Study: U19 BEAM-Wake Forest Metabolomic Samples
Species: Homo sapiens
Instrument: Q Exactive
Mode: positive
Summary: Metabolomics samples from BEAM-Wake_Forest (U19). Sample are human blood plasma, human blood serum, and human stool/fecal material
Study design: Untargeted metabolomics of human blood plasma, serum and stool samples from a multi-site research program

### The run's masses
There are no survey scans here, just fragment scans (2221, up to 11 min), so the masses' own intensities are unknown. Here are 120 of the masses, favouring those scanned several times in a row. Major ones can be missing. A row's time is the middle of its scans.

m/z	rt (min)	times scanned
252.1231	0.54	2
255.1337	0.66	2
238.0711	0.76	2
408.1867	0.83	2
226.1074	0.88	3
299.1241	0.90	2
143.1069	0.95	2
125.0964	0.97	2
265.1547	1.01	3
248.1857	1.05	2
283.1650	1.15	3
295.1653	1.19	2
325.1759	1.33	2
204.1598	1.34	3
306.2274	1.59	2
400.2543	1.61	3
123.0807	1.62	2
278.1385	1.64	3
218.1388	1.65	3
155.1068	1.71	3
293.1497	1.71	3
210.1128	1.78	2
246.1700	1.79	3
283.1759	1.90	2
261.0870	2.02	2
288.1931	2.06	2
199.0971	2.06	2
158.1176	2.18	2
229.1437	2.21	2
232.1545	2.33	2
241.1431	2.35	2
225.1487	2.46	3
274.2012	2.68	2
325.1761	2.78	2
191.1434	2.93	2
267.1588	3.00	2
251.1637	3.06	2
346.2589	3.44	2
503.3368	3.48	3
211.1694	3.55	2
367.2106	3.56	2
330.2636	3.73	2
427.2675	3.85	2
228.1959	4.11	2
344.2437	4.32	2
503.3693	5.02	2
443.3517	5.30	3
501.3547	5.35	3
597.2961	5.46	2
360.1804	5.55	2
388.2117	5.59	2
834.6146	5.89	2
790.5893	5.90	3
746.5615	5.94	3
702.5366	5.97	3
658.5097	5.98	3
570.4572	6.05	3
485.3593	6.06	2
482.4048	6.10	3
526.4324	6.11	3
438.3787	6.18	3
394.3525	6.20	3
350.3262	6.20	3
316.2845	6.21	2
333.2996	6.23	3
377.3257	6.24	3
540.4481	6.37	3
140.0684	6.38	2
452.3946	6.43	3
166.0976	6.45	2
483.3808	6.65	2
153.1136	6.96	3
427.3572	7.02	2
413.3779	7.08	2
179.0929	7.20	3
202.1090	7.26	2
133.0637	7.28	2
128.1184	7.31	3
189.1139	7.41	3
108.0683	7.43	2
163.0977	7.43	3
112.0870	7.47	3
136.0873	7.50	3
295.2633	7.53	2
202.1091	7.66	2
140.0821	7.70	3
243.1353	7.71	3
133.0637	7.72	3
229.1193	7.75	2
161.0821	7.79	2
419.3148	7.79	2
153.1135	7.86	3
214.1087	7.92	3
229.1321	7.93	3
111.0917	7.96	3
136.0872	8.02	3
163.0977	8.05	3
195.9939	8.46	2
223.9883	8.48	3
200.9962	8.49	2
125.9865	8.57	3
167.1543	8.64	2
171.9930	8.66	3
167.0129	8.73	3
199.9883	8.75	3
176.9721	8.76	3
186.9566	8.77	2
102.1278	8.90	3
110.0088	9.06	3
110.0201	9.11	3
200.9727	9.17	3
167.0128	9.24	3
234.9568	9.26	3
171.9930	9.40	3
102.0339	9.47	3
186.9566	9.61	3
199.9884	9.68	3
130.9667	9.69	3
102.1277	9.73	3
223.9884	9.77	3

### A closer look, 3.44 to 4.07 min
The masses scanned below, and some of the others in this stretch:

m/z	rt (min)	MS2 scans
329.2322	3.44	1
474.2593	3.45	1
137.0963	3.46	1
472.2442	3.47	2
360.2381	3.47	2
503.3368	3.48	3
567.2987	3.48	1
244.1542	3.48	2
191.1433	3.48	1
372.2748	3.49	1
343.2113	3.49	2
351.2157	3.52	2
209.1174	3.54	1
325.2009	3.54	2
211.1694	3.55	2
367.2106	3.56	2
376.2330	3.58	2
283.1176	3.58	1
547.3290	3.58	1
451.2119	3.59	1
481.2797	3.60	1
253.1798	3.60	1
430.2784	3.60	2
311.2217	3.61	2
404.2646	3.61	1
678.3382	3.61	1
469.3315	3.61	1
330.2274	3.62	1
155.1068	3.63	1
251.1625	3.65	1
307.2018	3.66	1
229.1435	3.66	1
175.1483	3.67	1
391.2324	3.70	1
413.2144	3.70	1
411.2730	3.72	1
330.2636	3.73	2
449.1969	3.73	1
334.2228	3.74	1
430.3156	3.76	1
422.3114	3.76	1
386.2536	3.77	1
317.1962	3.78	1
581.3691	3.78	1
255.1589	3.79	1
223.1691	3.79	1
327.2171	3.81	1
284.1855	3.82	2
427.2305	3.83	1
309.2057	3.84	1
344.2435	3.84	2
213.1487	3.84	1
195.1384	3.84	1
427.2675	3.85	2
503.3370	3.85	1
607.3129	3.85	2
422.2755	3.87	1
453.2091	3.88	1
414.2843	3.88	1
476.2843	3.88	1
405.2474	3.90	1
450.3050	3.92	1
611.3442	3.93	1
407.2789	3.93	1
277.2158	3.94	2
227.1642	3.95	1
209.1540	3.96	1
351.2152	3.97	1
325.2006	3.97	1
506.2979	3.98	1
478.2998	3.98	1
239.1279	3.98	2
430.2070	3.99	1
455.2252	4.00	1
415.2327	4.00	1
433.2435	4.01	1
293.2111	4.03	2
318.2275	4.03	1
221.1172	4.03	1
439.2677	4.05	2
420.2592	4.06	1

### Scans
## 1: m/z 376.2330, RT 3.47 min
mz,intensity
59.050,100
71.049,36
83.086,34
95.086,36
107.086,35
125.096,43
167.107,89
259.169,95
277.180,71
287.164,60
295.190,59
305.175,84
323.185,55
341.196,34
C18H34NO7+; most likely C18H30O7 as [M+NH4]+. No structure assigned. (p = 0.94).
Fragment ions:
- m/z 59.050 C3H7O+
- m/z 71.049 C4H7O+
- m/z 83.086 C6H11+
- m/z 95.086 C7H11+
- m/z 107.086 C8H11+
- m/z 125.096 C8H13O+
- m/z 167.107 C10H15O2+
- m/z 259.169 C17H23O2+
- m/z 277.180 C17H25O3+
- m/z 287.164 C18H23O3+
- m/z 295.190 C17H27O4+
- m/z 305.175 C18H25O4+
- m/z 323.185 C18H27O5+ (2 H2O + NH3 lost)
- m/z 341.196 C18H29O6+ (H2O + NH3 lost)

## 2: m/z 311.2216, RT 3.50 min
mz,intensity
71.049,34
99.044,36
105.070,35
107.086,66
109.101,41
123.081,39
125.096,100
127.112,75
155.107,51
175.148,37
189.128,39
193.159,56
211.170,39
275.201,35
Composition C18H31O4+; not identified further. (p = 1.00).
Fragment ions:
- m/z 71.049 C4H7O+
- m/z 99.044 C5H7O2+
- m/z 105.070 C8H9+
- m/z 107.086 C8H11+
- m/z 109.101 C8H13+
- m/z 123.081 C8H11O+ (C10H20O3 lost)
- m/z 125.096 C8H13O+ (C10H18O3 lost)
- m/z 127.112 C8H15O+ (C10H16O3 lost)
- m/z 155.107 C9H15O2+ (C9H16O2 lost)
- m/z 175.148 C13H19+ (C5H12O4 lost)
- m/z 193.159 C13H21O+ (C5H10O3 lost)
- m/z 211.170 C13H23O2+ (C5H8O2 lost)
- m/z 275.201 C18H27O2+ (2 H2O lost)

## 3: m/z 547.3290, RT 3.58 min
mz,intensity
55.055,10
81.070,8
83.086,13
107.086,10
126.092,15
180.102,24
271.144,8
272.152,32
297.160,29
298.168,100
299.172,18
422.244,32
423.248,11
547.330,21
Tentative composition C32H43N4O4+. A better scan would help confirm this. (p = 0.66).
Fragment ions:
- m/z 55.055 C4H7+
- m/z 81.070 C6H9+
- m/z 83.086 C6H11+
- m/z 107.086 C8H11+
- m/z 126.092 C7H12NO+
- m/z 180.102 C10H14NO2+
- m/z 271.144 C16H19N2O2+
- m/z 272.152 C16H20N2O2+•
- m/z 297.160 C18H21N2O2+
- m/z 298.168 C18H22N2O2+•
- m/z 422.244 C25H32N3O3+ (C7H11NO lost)
- m/z 547.330 C32H43N4O4+ precursor

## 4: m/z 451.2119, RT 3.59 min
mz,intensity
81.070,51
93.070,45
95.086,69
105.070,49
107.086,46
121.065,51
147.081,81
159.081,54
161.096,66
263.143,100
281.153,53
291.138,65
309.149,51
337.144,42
Tentative composition C27H31O6+. (p = 0.57).
Fragment ions:
- m/z 81.070 C6H9+
- m/z 93.070 C7H9+
- m/z 95.086 C7H11+
- m/z 105.070 C8H9+
- m/z 107.086 C8H11+
- m/z 121.065 C8H9O+
- m/z 147.081 C10H11O+
- m/z 159.081 C11H11O+
- m/z 161.096 C11H13O+
- m/z 263.143 C19H19O+ (C8H12O5 lost)
- m/z 281.153 C19H21O2+ (C8H10O4 lost)
- m/z 291.138 C20H19O2+ (C7H12O4 lost)
- m/z 309.149 C20H21O3+ (C7H10O3 lost)
- m/z 337.144 C21H21O4+ (C6H10O2 lost)

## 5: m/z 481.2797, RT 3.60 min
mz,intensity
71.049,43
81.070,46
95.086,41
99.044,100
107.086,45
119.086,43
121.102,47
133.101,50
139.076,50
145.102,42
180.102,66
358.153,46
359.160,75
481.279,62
Tentative composition C26H41O8+. (p = 0.81).
Fragment ions:
- m/z 71.049 C4H7O+
- m/z 81.070 C6H9+
- m/z 95.086 C7H11+
- m/z 99.044 C5H7O2+
- m/z 107.086 C8H11+
- m/z 119.086 C9H11+
- m/z 121.102 C9H13+
- m/z 133.101 C10H13+
- m/z 139.076 C8H11O2+
- m/z 145.102 C11H13+
- m/z 481.279 C26H41O8+ precursor

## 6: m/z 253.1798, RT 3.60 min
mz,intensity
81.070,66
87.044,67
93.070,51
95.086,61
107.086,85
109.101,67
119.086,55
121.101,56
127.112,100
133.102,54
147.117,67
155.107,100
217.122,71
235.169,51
Composition C15H25O3+; not identified further. (p = 1.00).
Fragment ions:
- m/z 81.070 C6H9+ (C9H16O3 lost)
- m/z 87.044 C4H7O2+ (C11H18O lost)
- m/z 93.070 C7H9+ (C8H16O3 lost)
- m/z 95.086 C7H11+ (C8H14O3 lost)
- m/z 107.086 C8H11+ (C7H14O3 lost)
- m/z 109.101 C8H13+ (C7H12O3 lost)
- m/z 119.086 C9H11+ (C6H14O3 lost)
- m/z 121.101 C9H13+ (C6H12O3 lost)
- m/z 127.112 C8H15O+ (C7H10O2 lost)
- m/z 133.102 C10H13+ (C5H12O3 lost)
- m/z 147.117 C11H15+ (C4H10O3 lost)
- m/z 155.107 C9H15O2+ (C6H10O lost)
- m/z 235.169 C15H23O2+ (H2O lost)

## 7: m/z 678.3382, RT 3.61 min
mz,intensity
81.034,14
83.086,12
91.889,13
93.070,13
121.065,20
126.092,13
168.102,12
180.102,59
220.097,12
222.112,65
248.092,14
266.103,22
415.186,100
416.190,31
Ranked ion formulas (unconfirmed): C33H54NNaO10P+ 0.52; C37H48N3O9+ 0.10. The first would be C33H54NO10P as [M+Na]+. Assuming C33H54NNaO10P+: fragments: 415.186 C18H33NaO7P+, 266.103 C13H16NO5+, 248.092 C13H14NO4+, 222.112 C12H16NO3+, 220.097 C12H14NO3+, 180.102 C10H14NO2+, 168.102 C9H14NO2+, 126.092 C7H12NO+, 121.065 C8H9O+, 93.070 C7H9+, 83.086 C6H11+, 81.034 C5H5O+.

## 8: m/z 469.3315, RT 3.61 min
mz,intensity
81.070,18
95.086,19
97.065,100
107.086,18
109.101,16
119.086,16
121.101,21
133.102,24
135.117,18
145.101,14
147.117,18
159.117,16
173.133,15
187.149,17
Composition C30H45O4+; not identified further. (p = 0.99).
Fragment ions:
- m/z 81.070 C6H9+
- m/z 95.086 C7H11+
- m/z 97.065 C6H9O+
- m/z 107.086 C8H11+
- m/z 109.101 C8H13+
- m/z 119.086 C9H11+
- m/z 121.101 C9H13+
- m/z 133.102 C10H13+
- m/z 135.117 C10H15+
- m/z 145.101 C11H13+
- m/z 147.117 C11H15+
- m/z 159.117 C12H15+
- m/z 173.133 C13H17+
- m/z 187.149 C14H19+

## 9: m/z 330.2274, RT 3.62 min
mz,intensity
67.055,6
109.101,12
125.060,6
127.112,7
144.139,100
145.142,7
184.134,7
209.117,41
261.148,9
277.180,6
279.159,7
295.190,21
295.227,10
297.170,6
Composition C17H32NO5+; not identified further. (p = 0.96).
Fragment ions:
- m/z 67.055 C5H7+
- m/z 109.101 C8H13+
- m/z 125.060 C7H9O2+
- m/z 127.112 C8H15O+
- m/z 184.134 C10H18NO2+ (C7H14O3 lost)
- m/z 277.180 C17H25O3+ (2 H2O + NH3 lost)
- m/z 295.190 C17H27O4+ (H2O + NH3 lost)

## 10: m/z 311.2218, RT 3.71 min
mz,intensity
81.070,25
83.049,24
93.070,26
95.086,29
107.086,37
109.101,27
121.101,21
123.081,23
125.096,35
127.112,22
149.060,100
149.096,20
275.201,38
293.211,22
Composition C18H31O4+; not identified further. (p = 0.99).
Fragment ions:
- m/z 81.070 C6H9+
- m/z 83.049 C5H7O+
- m/z 93.070 C7H9+
- m/z 95.086 C7H11+
- m/z 107.086 C8H11+
- m/z 109.101 C8H13+
- m/z 121.101 C9H13+ (C9H18O4 lost)
- m/z 123.081 C8H11O+ (C10H20O3 lost)
- m/z 125.096 C8H13O+ (C10H18O3 lost)
- m/z 127.112 C8H15O+ (C10H16O3 lost)
- m/z 149.060 C9H9O2+
- m/z 149.096 C10H13O+ (C8H18O3 lost)
- m/z 275.201 C18H27O2+ (2 H2O lost)
- m/z 293.211 C18H29O3+ (H2O lost)

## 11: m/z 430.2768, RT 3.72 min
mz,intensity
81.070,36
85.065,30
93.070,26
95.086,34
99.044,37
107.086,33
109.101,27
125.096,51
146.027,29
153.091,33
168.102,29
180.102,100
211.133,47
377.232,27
Small ions: 125.096 C8H13O+, 109.101 C8H13+, 107.086 C8H11+, 99.044 C5H7O2+, 95.086 C7H11+, 93.070 C7H9+, 85.065 C5H9O+, 81.070 C6H9+.

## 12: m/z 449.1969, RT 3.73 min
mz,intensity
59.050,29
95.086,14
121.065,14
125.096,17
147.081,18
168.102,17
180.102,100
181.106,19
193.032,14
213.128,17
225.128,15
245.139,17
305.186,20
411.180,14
Tentative composition C24H30FO7+. (p = 0.72).
Fragment ions:
- m/z 59.050 C3H7O+
- m/z 95.086 C7H11+
- m/z 121.065 C8H9O+
- m/z 125.096 C8H13O+
- m/z 147.081 C10H11O+
- m/z 213.128 C15H17O+
- m/z 225.128 C16H17O+
- m/z 245.139 C12H21O5+
- m/z 411.180 C24H27O6+

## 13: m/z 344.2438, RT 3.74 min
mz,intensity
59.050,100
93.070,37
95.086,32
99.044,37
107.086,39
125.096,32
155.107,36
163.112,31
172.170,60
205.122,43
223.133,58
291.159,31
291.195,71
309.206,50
Composition C18H34NO5+; not identified further. (p = 0.97).
Fragment ions:
- m/z 59.050 C3H7O+
- m/z 93.070 C7H9+
- m/z 95.086 C7H11+
- m/z 99.044 C5H7O2+
- m/z 107.086 C8H11+
- m/z 125.096 C8H13O+
- m/z 155.107 C9H15O2+ (C9H19NO3 lost)
- m/z 163.112 C11H15O+
- m/z 172.170 C10H22NO+ (C8H12O4 lost)
- m/z 291.195 C18H27O3+ (2 H2O + NH3 lost)
- m/z 309.206 C18H29O4+ (H2O + NH3 lost)

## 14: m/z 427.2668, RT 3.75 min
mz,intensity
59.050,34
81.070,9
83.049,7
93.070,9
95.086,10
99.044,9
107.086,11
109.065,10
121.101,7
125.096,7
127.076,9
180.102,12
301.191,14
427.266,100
Probably MG 18:1;O3, C21H40O7, as [M+Na]+. This ion alone may not settle the call. (p = 0.78).
Fragment ions:
- m/z 59.050 C3H7O+
- m/z 81.070 C6H9+
- m/z 83.049 C5H7O+
- m/z 93.070 C7H9+
- m/z 95.086 C7H11+
- m/z 99.044 C5H7O2+
- m/z 107.086 C8H11+
- m/z 109.065 C7H9O+
- m/z 121.101 C9H13+
- m/z 125.096 C8H13O+
- m/z 127.076 C7H11O2+
- m/z 427.266 C21H40NaO7+ precursor

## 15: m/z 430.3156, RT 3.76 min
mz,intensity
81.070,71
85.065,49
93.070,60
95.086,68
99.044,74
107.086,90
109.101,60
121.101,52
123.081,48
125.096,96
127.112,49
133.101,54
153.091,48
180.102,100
Tentative composition C23H44NO6+. A better scan would help confirm this. (p = 0.78).
Fragment ions:
- m/z 81.070 C6H9+
- m/z 85.065 C5H9O+
- m/z 93.070 C7H9+
- m/z 95.086 C7H11+
- m/z 99.044 C5H7O2+
- m/z 107.086 C8H11+
- m/z 109.101 C8H13+
- m/z 121.101 C9H13+
- m/z 123.081 C8H11O+
- m/z 125.096 C8H13O+
- m/z 127.112 C8H15O+
- m/z 133.101 C10H13+
- m/z 153.091 C9H13O2+
- m/z 180.102 C10H14NO2+

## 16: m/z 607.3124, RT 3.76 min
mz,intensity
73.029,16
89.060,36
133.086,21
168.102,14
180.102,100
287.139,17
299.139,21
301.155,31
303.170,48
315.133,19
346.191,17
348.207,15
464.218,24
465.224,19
C33H43N4O7+; most likely C33H42N4O7 as [M+H]+. No structure assigned. (p = 0.88). Class: Tetrapyrroles and derivatives. A better scan would help confirm this.
Fragment ions:
- m/z 73.029 C3H5O2+
- m/z 168.102 C9H14NO2+
- m/z 180.102 C10H14NO2+
- m/z 287.139 C16H19N2O3+
- m/z 299.139 C17H19N2O3+
- m/z 301.155 C17H21N2O3+
- m/z 303.170 C17H23N2O3+
- m/z 315.133 C17H19N2O4+
- m/z 346.191 C22H24N3O+
- m/z 348.207 C22H26N3O+
- m/z 464.218 C26H30N3O5+ (C7H13NO2 lost)

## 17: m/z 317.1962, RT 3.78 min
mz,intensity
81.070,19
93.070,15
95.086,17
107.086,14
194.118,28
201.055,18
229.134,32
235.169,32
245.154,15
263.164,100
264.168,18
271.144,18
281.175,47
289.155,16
C16H29O6+; most likely C16H28O6 as [M+H]+. No structure assigned. (p = 0.79).
Fragment ions:
- m/z 81.070 C6H9+
- m/z 93.070 C7H9+
- m/z 95.086 C7H11+
- m/z 107.086 C8H11+
- m/z 235.169 C15H23O2+
- m/z 245.154 C16H21O2+
- m/z 263.164 C16H23O3+ (3 H2O lost)
- m/z 281.175 C16H25O4+ (2 H2O lost)

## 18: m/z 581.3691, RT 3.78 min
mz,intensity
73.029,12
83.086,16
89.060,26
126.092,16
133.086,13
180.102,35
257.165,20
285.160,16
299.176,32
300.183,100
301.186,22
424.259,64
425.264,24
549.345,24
Small ions: 133.086 C6H13O3+, 126.092 C7H12NO+, 89.060 C4H9O2+, 83.086 C6H11+, 73.029 C3H5O2+. Possible markers: 89.060 (polyethylene glycol unit).

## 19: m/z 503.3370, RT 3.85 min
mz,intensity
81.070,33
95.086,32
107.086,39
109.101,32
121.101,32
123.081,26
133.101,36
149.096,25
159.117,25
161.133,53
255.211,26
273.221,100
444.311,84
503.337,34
Composition C30H47O6+; not identified further. (p = 0.96).
Fragment ions:
- m/z 81.070 C6H9+
- m/z 95.086 C7H11+
- m/z 107.086 C8H11+
- m/z 109.101 C8H13+
- m/z 121.101 C9H13+
- m/z 123.081 C8H11O+
- m/z 133.101 C10H13+
- m/z 149.096 C10H13O+
- m/z 159.117 C12H15+
- m/z 161.133 C12H17+
- m/z 255.211 C19H27+
- m/z 273.221 C19H29O+
- m/z 503.337 C30H47O6+ precursor

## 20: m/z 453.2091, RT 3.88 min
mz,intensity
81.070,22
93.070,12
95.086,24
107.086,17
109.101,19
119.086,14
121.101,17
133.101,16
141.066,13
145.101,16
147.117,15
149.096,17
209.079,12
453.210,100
C21H34NaO9+; most likely C21H34O9 as [M+Na]+. No structure assigned. A better scan would help confirm this. (p = 0.84).
Fragment ions:
- m/z 81.070 C6H9+
- m/z 93.070 C7H9+
- m/z 95.086 C7H11+
- m/z 107.086 C8H11+
- m/z 109.101 C8H13+
- m/z 119.086 C9H11+
- m/z 121.101 C9H13+
- m/z 133.101 C10H13+
- m/z 145.101 C11H13+
- m/z 147.117 C11H15+
- m/z 149.096 C10H13O+
- m/z 209.079 C9H14NaO4+
- m/z 453.210 C21H34NaO9+ precursor

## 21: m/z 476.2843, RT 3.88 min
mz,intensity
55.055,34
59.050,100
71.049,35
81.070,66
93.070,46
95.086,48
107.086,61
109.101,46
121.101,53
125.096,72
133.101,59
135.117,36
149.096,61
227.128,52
Tentative composition C23H42NO9+. (p = 0.78).
Fragment ions:
- m/z 55.055 C4H7+
- m/z 59.050 C3H7O+
- m/z 71.049 C4H7O+
- m/z 81.070 C6H9+
- m/z 93.070 C7H9+
- m/z 95.086 C7H11+
- m/z 107.086 C8H11+
- m/z 109.101 C8H13+
- m/z 121.101 C9H13+
- m/z 125.096 C8H13O+
- m/z 133.101 C10H13+
- m/z 135.117 C10H15+
- m/z 149.096 C10H13O+
- m/z 227.128 C12H19O4+

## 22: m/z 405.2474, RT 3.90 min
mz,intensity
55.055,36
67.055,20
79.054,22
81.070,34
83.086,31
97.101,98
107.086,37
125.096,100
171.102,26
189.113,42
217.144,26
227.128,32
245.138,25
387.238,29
Tentative composition C20H37O8+.
Fragment ions:
- m/z 55.055 C4H7+
- m/z 67.055 C5H7+
- m/z 79.054 C6H7+
- m/z 81.070 C6H9+
- m/z 83.086 C6H11+
- m/z 97.101 C7H13+
- m/z 107.086 C8H11+
- m/z 125.096 C8H13O+
- m/z 171.102 C9H15O3+
- m/z 189.113 C9H17O4+
- m/z 217.144 C11H21O4+ (C9H16O4 lost)
- m/z 227.128 C12H19O4+ (C8H18O4 lost)
- m/z 245.138 C12H21O5+ (C8H16O3 lost)
- m/z 387.238 C20H35O7+ (H2O lost)

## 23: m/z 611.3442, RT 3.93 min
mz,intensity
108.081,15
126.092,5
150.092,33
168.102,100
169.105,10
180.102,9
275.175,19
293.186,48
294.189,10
Tentative composition C33H47N4O7+. (p = 0.85). Class: Tetrapyrroles and derivatives.
Fragment ions:
- m/z 108.081 C7H10N+
- m/z 126.092 C7H12NO+
- m/z 150.092 C9H12NO+
- m/z 168.102 C9H14NO2+
- m/z 180.102 C10H14NO2+
- m/z 275.175 C16H23N2O2+
- m/z 293.186 C16H25N2O3+

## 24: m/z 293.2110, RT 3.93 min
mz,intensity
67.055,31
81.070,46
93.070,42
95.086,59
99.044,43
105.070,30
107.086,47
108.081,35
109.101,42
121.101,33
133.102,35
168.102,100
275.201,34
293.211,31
Composition C18H29O3+; not identified further. (p = 1.00). Class: Fatty Acyls.
Fragment ions:
- m/z 67.055 C5H7+
- m/z 81.070 C6H9+
- m/z 93.070 C7H9+
- m/z 95.086 C7H11+ (C11H18O3 lost)
- m/z 99.044 C5H7O2+ (C13H22O lost)
- m/z 105.070 C8H9+ (C10H20O3 lost)
- m/z 107.086 C8H11+ (C10H18O3 lost)
- m/z 109.101 C8H13+ (C10H16O3 lost)
- m/z 121.101 C9H13+ (C9H16O3 lost)
- m/z 133.102 C10H13+ (C8H16O3 lost)
- m/z 275.201 C18H27O2+ (H2O lost)
- m/z 293.211 C18H29O3+ precursor

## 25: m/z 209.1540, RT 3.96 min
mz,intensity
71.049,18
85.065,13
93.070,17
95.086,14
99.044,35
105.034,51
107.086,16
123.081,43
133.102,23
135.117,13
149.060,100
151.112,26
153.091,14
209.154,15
C13H21O2+; most likely C13H20O2 as [M+H]+. No structure assigned. (p = 0.84).
Structure candidates for C13H20O2 [M+H]+, most likely first:
- CC(=O)C=CC12OC1(C)CCCC2(C)C (0.12)
- CC1=CC(=O)CC(C)(C)C1C=CC(C)O (0.06)
- not listed (0.82)
Fragment ions:
- m/z 71.049 C4H7O+ (C9H14O lost)
- m/z 85.065 C5H9O+ (C8H12O lost)
- m/z 93.070 C7H9+ (C6H12O2 lost)
- m/z 95.086 C7H11+ (C6H10O2 lost)
- m/z 99.044 C5H7O2+ (C8H14 lost)
- m/z 105.034 C7H5O+
- m/z 107.086 C8H11+ (C5H10O2 lost)
- m/z 123.081 C8H11O+ (C5H10O lost)
- m/z 133.102 C10H13+ (C3H8O2 lost)
- m/z 135.117 C10H15+ (C3H6O2 lost)
- m/z 151.112 C10H15O+ (C3H6O lost)
- m/z 153.091 C9H13O2+ (C4H8 lost)
- m/z 209.154 C13H21O2+ precursor

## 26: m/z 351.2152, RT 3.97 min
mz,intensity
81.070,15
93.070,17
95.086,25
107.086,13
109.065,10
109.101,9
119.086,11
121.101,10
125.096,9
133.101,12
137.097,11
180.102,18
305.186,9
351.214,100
Small ions: 137.097 C9H13O+, 133.101 C10H13+, 125.096 C8H13O+, 121.101 C9H13+, 119.086 C9H11+, 109.101 C8H13+, 109.065 C7H9O+, 107.086 C8H11+, 95.086 C7H11+, 93.070 C7H9+, 81.070 C6H9+.

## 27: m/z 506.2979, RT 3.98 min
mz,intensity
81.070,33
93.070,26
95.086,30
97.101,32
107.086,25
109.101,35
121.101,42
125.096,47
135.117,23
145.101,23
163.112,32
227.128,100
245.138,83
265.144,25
Tentative composition C24H44NO10+. (p = 0.81).
Fragment ions:
- m/z 81.070 C6H9+
- m/z 93.070 C7H9+
- m/z 95.086 C7H11+
- m/z 97.101 C7H13+
- m/z 107.086 C8H11+
- m/z 109.101 C8H13+
- m/z 121.101 C9H13+
- m/z 125.096 C8H13O+
- m/z 135.117 C10H15+
- m/z 145.101 C11H13+
- m/z 163.112 C11H15O+
- m/z 227.128 C12H19O4+
- m/z 245.138 C12H21O5+
- m/z 265.144 C15H21O4+

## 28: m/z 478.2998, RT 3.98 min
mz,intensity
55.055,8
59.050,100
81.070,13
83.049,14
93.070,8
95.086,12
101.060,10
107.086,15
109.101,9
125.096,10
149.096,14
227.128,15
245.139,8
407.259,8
Tentative composition C23H44NO9+. This ion alone may not settle the call. (p = 0.55).
Fragment ions:
- m/z 55.055 C4H7+
- m/z 59.050 C3H7O+
- m/z 81.070 C6H9+
- m/z 83.049 C5H7O+
- m/z 93.070 C7H9+
- m/z 95.086 C7H11+
- m/z 101.060 C5H9O2+
- m/z 107.086 C8H11+
- m/z 109.101 C8H13+
- m/z 125.096 C8H13O+
- m/z 149.096 C10H13O+
- m/z 227.128 C12H19O4+
- m/z 245.139 C12H21O5+

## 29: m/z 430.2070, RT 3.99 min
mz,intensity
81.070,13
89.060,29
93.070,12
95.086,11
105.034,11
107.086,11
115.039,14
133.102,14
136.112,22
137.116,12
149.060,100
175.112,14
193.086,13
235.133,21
Composition C20H32NO9+; not identified further. A better scan would help confirm this. (p = 0.93).
Fragment ions:
- m/z 81.070 C6H9+
- m/z 89.060 C4H9O2+
- m/z 93.070 C7H9+
- m/z 95.086 C7H11+
- m/z 105.034 C7H5O+
- m/z 107.086 C8H11+
- m/z 115.039 C5H7O3+
- m/z 133.102 C10H13+
- m/z 149.060 C9H9O2+
- m/z 175.112 C12H15O+
- m/z 193.086 C11H13O3+
- m/z 235.133 C14H19O3+ (C6H13NO6 lost)

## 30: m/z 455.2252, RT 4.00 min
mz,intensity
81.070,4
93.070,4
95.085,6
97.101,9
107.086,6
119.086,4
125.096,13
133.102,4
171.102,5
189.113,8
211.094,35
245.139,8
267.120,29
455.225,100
Tentative composition C21H36NaO9+.
Fragment ions:
- m/z 81.070 C6H9+
- m/z 93.070 C7H9+
- m/z 95.085 C7H11+
- m/z 97.101 C7H13+
- m/z 107.086 C8H11+
- m/z 119.086 C9H11+
- m/z 125.096 C8H13O+
- m/z 133.102 C10H13+
- m/z 171.102 C9H15O3+
- m/z 189.113 C9H17O4+
- m/z 211.094 C9H16NaO4+
- m/z 245.139 C12H21O5+
- m/z 267.120 C12H20NaO5+ (C9H16O4 lost)
- m/z 455.225 C21H36NaO9+ precursor

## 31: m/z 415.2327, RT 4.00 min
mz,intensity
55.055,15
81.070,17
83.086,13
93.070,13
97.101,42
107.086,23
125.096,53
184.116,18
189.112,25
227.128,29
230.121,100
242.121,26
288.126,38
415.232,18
Composition C21H35O8+; not identified further. A better scan would help confirm this. (p = 0.92).
Fragment ions:
- m/z 55.055 C4H7+
- m/z 81.070 C6H9+
- m/z 83.086 C6H11+
- m/z 93.070 C7H9+
- m/z 97.101 C7H13+
- m/z 107.086 C8H11+
- m/z 125.096 C8H13O+
- m/z 189.112 C9H17O4+
- m/z 227.128 C12H19O4+ (C9H16O4 lost)
- m/z 415.232 C21H35O8+ precursor

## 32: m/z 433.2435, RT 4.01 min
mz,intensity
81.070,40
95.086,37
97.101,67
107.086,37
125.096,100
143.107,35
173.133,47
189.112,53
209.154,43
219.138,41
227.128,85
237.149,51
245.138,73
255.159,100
Tentative composition C21H37O9+. (p = 0.57).
Fragment ions:
- m/z 81.070 C6H9+
- m/z 95.086 C7H11+
- m/z 97.101 C7H13+
- m/z 107.086 C8H11+
- m/z 125.096 C8H13O+
- m/z 143.107 C8H15O2+
- m/z 173.133 C13H17+
- m/z 189.112 C9H17O4+
- m/z 209.154 C13H21O2+
- m/z 219.138 C14H19O2+
- m/z 227.128 C12H19O4+
- m/z 237.149 C14H21O3+ (C7H16O6 lost)
- m/z 245.138 C12H21O5+ (C9H16O4 lost)
- m/z 255.159 C14H23O4+ (C7H14O5 lost)

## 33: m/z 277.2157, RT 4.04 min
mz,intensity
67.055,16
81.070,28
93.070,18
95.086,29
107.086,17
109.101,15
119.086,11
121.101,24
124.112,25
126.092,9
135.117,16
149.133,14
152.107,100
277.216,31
Composition C18H29O2+; not identified further. (p = 1.00).
Fragment ions:
- m/z 67.055 C5H7+
- m/z 81.070 C6H9+ (C12H20O2 lost)
- m/z 93.070 C7H9+ (C11H20O2 lost)
- m/z 95.086 C7H11+ (C11H18O2 lost)
- m/z 107.086 C8H11+ (C10H18O2 lost)
- m/z 109.101 C8H13+ (C10H16O2 lost)
- m/z 119.086 C9H11+ (C9H18O2 lost)
- m/z 121.101 C9H13+ (C9H16O2 lost)
- m/z 135.117 C10H15+ (C8H14O2 lost)
- m/z 149.133 C11H17+ (C7H12O2 lost)
- m/z 277.216 C18H29O2+ precursor

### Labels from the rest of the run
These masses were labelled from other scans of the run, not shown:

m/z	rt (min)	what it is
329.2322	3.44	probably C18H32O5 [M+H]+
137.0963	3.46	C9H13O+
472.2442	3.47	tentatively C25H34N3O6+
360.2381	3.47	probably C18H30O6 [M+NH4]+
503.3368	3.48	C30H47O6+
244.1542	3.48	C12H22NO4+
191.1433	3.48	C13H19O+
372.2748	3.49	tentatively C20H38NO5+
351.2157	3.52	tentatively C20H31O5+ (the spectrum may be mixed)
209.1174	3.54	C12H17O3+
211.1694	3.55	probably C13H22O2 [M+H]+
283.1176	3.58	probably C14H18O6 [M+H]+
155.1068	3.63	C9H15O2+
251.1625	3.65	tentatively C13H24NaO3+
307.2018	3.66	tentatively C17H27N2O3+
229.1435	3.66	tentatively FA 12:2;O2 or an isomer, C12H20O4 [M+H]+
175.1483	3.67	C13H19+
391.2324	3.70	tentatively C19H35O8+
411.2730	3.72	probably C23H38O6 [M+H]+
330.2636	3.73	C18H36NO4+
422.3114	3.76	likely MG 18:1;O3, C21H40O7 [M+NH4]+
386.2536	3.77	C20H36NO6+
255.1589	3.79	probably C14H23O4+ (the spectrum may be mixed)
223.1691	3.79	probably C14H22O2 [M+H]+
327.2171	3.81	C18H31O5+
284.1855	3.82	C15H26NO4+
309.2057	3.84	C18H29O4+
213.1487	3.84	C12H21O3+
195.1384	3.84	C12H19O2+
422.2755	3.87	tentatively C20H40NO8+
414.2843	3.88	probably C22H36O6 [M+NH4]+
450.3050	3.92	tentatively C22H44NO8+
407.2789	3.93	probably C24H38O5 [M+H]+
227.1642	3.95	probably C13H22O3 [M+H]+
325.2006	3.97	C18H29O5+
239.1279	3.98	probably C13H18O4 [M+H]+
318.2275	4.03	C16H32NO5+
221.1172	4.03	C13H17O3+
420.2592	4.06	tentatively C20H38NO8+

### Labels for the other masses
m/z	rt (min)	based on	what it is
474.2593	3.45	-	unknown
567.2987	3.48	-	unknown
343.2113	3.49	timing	probably [M+H]+ of the molecule that gives 360.2381 (C18H30O6)
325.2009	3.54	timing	probably [M+H-H2O]+ of the molecule that gives 360.2381 (C18H30O6)
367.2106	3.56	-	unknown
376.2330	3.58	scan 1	probably C18H30O7 [M+NH4]+
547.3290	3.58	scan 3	tentatively C32H43N4O4+
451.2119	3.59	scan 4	tentatively C27H31O6+
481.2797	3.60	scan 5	tentatively C26H41O8+
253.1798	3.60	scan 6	C15H25O3+
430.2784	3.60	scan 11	unknown
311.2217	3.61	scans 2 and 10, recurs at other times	C18H31O4+ (perhaps background, or a peak's tail)
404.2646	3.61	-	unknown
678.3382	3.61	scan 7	unknown
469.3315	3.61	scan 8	C30H45O4+
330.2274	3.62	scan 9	C17H32NO5+
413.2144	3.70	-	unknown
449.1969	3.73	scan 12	tentatively C24H30FO7+
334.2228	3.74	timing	probably [M+NH4]+ of the molecule that gives 317.1962 (C16H28O6)
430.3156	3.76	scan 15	tentatively C23H44NO6+
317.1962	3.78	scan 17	probably C16H28O6 [M+H]+
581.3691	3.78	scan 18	unknown
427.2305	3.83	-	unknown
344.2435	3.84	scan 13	C18H34NO5+
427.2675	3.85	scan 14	likely MG 18:1;O3, C21H40O7 [M+Na]+
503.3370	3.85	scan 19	C30H47O6+
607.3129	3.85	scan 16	probably C33H42N4O7 [M+H]+
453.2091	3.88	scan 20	probably C21H34O9 [M+Na]+
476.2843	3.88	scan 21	tentatively C23H42NO9+
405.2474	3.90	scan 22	tentatively C20H37O8+
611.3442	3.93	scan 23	tentatively C33H47N4O7+
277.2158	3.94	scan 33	C18H29O2+
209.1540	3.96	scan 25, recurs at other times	probably C13H20O2 [M+H]+ (perhaps background, or a peak's tail)
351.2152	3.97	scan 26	unknown
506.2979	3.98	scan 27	tentatively C24H44NO10+
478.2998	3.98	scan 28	tentatively C23H44NO9+
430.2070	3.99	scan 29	probably C20H32NO9+
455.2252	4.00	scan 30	tentatively C21H36NaO9+
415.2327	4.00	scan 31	probably C21H35O8+
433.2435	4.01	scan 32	tentatively C21H37O9+
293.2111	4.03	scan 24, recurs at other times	C18H29O3+ (perhaps background, or a peak's tail)
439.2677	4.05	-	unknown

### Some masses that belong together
- At 3.47 min, 3 masses probably come from one molecule, C18H30O6: 360.2381 [M+NH4]+, 343.2113 [M+H]+ and 325.2009 [M+H-H2O]+.
- At 3.78 min, 2 masses probably come from one molecule, C16H28O6: 317.1962 [M+H]+ and 334.2228 [M+NH4]+.